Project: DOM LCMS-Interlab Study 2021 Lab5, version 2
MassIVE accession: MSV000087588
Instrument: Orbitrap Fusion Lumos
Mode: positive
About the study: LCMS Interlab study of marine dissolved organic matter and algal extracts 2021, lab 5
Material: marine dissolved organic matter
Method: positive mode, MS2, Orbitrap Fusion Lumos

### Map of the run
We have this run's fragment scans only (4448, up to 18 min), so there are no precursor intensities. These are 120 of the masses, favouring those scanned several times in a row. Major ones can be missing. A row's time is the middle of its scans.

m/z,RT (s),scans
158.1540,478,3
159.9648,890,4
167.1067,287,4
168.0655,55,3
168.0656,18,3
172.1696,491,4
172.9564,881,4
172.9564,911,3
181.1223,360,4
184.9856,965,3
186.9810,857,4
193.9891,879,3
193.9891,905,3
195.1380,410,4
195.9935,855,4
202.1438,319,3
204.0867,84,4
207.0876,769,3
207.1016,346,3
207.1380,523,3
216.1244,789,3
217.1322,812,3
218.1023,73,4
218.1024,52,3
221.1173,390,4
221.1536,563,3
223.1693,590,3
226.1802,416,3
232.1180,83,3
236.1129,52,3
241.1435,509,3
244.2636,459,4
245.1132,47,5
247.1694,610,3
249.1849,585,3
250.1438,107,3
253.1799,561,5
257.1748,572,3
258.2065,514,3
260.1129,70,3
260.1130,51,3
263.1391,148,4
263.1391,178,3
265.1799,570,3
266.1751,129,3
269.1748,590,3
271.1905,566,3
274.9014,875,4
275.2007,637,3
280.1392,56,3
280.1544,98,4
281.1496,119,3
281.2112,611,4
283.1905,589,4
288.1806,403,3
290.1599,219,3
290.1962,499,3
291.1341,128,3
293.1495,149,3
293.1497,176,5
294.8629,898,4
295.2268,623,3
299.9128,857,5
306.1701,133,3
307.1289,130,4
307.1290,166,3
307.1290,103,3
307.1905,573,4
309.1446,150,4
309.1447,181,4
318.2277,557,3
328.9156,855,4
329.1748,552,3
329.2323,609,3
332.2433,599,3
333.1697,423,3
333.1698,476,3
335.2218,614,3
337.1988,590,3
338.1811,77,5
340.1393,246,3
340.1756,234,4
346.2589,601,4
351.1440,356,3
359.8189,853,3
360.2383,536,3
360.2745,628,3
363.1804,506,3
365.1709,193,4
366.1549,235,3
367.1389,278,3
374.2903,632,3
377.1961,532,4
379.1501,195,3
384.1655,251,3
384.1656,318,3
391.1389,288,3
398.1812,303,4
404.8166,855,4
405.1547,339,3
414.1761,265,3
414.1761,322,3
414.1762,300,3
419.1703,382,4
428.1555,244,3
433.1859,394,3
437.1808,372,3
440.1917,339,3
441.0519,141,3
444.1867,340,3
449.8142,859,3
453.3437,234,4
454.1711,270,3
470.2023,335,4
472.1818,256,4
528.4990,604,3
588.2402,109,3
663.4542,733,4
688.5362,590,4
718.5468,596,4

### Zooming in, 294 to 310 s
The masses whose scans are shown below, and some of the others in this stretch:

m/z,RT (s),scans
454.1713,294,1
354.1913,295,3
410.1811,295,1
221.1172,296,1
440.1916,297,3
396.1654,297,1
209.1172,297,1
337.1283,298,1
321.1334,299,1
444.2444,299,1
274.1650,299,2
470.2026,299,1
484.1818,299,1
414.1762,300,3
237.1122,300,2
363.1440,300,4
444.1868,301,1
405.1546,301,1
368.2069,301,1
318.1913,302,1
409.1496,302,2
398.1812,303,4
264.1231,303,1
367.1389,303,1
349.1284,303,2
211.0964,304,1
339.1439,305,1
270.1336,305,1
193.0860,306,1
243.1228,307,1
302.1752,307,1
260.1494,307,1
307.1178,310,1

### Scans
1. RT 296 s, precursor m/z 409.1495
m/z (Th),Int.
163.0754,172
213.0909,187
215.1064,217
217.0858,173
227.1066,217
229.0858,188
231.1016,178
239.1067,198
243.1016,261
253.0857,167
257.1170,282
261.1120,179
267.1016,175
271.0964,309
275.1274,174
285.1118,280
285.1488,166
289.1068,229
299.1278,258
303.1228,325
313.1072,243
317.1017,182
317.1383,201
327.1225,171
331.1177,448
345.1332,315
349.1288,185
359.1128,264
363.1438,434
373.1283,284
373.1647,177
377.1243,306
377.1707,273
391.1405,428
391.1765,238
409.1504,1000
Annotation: Mass differences fit 2 H2O to 373.1283, CH2O2 to 363.1438, CH2O2 + H2O to 345.1332, C6H12O6 to 229.0858. Fragments: 363.1438 C19H23O7+, 345.1332 C19H21O6+, 331.1177 C18H19O6+, 303.1228 C17H19O5+. Ion C20H25O9+, likely [M+H]+ of C20H24O9; structure open. Confidence 0.86.

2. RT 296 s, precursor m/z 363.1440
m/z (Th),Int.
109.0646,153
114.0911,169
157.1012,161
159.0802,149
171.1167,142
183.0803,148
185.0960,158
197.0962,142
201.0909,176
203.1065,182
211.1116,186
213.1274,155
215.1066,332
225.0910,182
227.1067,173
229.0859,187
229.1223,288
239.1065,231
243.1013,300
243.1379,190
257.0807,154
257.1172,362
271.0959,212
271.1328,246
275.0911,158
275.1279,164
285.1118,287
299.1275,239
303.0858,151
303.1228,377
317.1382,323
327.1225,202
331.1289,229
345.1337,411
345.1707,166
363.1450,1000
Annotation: Mass differences fit H2O to 345.1337, CH2O2 to 317.1382, C2H4O2 to 303.1228, CH2O2 + H2O to 299.1275. Ion C19H23O7+, likely [M+H]+ of C19H22O7; structure open. Confidence 0.88.

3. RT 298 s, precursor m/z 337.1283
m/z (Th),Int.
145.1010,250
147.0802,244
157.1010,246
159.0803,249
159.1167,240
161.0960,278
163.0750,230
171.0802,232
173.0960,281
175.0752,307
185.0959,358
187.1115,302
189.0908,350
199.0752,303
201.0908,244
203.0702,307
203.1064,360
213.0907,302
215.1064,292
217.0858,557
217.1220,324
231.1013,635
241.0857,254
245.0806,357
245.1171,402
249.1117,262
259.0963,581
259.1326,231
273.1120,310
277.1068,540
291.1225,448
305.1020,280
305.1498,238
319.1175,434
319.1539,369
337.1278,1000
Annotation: Ion formula C17H21O7+; adduct and structure open. Confidence 0.99.

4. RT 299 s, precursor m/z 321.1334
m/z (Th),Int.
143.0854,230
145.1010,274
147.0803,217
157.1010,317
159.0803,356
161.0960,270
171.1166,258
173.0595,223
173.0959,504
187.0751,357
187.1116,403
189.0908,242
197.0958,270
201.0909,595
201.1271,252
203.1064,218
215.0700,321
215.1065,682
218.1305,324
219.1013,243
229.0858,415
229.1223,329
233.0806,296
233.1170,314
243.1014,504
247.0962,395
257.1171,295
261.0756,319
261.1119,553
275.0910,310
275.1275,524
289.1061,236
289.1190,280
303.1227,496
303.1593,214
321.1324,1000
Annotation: Ion formula C17H21O6+; adduct and structure open. Confidence 1.00.

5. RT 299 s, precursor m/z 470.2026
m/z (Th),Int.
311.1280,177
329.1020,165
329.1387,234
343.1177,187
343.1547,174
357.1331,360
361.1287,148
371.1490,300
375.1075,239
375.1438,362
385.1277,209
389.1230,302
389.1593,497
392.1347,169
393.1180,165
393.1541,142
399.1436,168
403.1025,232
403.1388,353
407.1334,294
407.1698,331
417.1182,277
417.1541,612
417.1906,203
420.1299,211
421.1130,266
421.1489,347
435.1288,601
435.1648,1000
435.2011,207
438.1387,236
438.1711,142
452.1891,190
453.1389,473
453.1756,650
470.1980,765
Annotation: Mass differences fit NH3 to 453.1756, H2O + NH3 to 435.1648. Ranked ion formulas (unconfirmed): C22H32NO10+, score 0.89. If C22H32NO10+: assigned product ions: 453.1756 C22H29O10+, 435.1648 C22H27O9+, 417.1541 C22H25O8+, 389.1593 C21H25O7+, 375.1438 C20H23O7+, 357.1331 C20H21O6+. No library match.

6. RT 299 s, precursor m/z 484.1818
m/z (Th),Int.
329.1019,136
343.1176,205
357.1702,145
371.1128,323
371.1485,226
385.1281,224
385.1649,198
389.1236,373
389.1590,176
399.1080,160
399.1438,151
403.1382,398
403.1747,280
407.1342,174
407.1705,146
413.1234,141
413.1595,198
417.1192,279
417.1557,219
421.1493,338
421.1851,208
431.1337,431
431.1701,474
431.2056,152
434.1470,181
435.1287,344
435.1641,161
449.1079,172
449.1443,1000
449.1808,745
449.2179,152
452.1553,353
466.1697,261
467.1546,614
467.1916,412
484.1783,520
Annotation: Ion formula C22H30NO11+; adduct and structure open. Confidence 0.97.

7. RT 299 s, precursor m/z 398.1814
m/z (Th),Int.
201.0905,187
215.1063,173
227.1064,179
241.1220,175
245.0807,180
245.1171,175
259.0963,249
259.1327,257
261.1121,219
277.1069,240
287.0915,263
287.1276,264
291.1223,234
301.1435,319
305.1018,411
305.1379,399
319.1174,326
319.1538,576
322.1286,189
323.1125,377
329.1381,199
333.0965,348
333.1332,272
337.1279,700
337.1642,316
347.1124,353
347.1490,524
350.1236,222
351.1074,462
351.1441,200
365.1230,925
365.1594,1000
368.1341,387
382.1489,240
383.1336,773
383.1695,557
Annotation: Peaks explained: 337.1279 C17H21O7+, 319.1538 C18H23O5+, 305.1018 C16H17O6+. Ion formula probably C19H28NO8+. Confidence 0.88.

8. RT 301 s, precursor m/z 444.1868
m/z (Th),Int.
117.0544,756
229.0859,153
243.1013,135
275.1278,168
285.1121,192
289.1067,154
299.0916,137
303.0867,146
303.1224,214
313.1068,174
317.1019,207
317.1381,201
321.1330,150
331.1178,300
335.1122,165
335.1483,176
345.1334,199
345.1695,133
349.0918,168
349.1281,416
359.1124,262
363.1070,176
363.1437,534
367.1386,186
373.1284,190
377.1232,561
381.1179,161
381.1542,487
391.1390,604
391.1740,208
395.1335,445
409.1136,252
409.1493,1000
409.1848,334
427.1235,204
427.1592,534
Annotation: Assigned ions: 409.1493 C20H25O9+, 391.1390 C20H23O8+, 117.0544 C5H9O3+. Ion C20H30NO10+, likely [M+NH4]+ of C20H26O10; structure open. Confidence 0.96.

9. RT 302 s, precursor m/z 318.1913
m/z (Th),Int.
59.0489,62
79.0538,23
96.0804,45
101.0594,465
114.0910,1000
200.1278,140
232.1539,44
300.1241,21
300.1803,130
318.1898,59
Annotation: Peaks explained: 114.0910 C6H12NO+, 101.0594 C5H9O2+. Ion C15H28NO6+, likely [M+H]+ of C15H27NO6; structure open. Confidence 0.99. Likely class: Fatty Acyls.

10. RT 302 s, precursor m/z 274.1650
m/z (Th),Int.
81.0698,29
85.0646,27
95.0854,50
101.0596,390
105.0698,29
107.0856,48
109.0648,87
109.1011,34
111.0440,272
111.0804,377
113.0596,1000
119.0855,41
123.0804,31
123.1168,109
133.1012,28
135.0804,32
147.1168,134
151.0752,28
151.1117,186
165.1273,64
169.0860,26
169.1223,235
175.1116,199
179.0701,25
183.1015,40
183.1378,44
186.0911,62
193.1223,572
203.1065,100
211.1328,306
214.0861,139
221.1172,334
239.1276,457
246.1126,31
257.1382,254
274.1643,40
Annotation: Assigned ions: 239.1276 C13H19O4+, 193.1223 C12H17O2+, 113.0596 C6H9O2+, 101.0596 C5H9O2+. Ion formula C13H24NO5+; adduct and structure open. Confidence 1.00.

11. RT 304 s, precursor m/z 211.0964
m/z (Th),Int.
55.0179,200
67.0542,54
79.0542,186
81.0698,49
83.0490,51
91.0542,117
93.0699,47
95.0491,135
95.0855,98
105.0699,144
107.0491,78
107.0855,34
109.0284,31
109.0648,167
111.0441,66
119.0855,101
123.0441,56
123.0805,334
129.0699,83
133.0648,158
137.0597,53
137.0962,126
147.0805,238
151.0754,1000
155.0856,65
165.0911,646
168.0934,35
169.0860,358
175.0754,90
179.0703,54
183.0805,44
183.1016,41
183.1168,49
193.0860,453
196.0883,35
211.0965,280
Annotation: Fragments: 193.0860 C11H13O3+, 165.0911 C10H13O2+, 151.0754 C9H11O2+. Ion formula C11H15O4+; adduct and structure open. Confidence 1.00.

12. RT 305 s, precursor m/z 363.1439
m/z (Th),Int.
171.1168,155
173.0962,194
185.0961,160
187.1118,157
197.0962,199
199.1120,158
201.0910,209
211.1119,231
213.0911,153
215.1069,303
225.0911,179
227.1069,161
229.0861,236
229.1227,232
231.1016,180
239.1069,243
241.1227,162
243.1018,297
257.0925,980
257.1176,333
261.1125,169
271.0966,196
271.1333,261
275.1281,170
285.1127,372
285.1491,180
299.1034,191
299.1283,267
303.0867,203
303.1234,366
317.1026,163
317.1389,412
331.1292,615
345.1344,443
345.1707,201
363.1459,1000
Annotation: Mass differences fit CH2O2 to 317.1389, CH2O2 + H2O to 299.1283, C5H8O4 to 231.1016, C6H10O5 to 201.0910. Small ions: 171.1168 C13H15+. No confident formula. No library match.

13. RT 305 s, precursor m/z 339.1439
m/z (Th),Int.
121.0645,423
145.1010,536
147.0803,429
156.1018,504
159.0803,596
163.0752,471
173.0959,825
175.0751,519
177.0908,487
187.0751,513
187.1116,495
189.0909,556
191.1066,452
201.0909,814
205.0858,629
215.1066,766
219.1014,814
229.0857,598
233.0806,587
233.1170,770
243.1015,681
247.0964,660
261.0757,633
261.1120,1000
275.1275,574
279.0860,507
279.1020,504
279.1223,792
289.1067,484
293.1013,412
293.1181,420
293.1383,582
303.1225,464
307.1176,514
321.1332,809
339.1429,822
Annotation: Assigned ions: 261.1120 C15H17O4+, 219.1014 C13H15O3+, 201.0909 C13H13O2+, 173.0959 C12H13O+. Ion C17H23O7+, likely [M+H]+ of C17H22O7; structure open. Confidence 0.93.

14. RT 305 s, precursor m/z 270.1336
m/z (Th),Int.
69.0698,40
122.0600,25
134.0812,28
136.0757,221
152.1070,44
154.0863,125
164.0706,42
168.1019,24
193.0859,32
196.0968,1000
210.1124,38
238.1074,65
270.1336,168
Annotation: Ion formula C13H20NO5+; adduct and structure open. Confidence 1.00.

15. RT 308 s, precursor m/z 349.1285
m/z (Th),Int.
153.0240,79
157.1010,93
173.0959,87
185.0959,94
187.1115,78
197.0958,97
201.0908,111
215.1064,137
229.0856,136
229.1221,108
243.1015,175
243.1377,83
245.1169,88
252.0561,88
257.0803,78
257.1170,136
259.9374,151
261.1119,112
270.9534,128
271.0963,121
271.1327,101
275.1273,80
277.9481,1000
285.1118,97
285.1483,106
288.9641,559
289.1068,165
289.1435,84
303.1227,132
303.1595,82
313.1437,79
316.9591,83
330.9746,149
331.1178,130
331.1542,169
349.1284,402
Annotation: Mass differences fit H2O to 331.1178, CH2O2 to 303.1227, C2H4O2 to 289.1068. Ion formula probably C18H21O7+.

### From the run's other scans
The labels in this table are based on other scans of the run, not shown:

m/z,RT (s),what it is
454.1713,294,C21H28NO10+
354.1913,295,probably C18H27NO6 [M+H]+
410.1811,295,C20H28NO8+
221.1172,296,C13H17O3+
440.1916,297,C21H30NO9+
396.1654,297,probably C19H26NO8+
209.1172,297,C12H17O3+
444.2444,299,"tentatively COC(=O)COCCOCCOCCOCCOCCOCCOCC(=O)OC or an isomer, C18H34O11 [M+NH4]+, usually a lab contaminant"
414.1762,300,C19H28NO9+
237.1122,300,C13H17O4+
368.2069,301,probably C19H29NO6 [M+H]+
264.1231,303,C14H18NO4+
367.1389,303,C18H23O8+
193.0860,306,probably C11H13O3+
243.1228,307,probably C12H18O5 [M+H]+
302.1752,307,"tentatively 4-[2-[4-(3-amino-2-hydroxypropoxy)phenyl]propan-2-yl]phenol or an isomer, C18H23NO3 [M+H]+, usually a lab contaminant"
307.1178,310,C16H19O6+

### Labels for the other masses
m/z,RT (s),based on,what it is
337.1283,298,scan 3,C17H21O7+
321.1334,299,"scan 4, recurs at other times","C17H21O6+ (perhaps background, or a peak's tail)"
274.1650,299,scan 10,C13H24NO5+
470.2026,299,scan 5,unknown
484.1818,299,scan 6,C22H30NO11+
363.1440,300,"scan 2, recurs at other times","probably C19H22O7 [M+H]+ (perhaps background, or a peak's tail)"
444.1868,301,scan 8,probably C20H26O10 [M+NH4]+
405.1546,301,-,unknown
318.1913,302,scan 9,probably C15H27NO6 [M+H]+
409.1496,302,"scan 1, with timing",probably [M+H-H2O]+ of the molecule that gives 444.1868 (C20H26O10)
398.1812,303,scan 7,tentatively C19H28NO8+
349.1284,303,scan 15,tentatively C18H21O7+
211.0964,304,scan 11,C11H15O4+
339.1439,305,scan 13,probably C17H22O7 [M+H]+
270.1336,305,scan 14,C13H20NO5+
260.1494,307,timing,probably [M+NH4]+ of the molecule that gives 243.1228 (C12H18O5)

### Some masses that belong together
- At 301 s, 2 masses probably come from one molecule, C20H26O10: 444.1868 [M+NH4]+ and 409.1496 [M+H-H2O]+.
- At 307 s, 2 masses probably come from one molecule, C12H18O5: 243.1228 [M+H]+ and 260.1494 [M+NH4]+.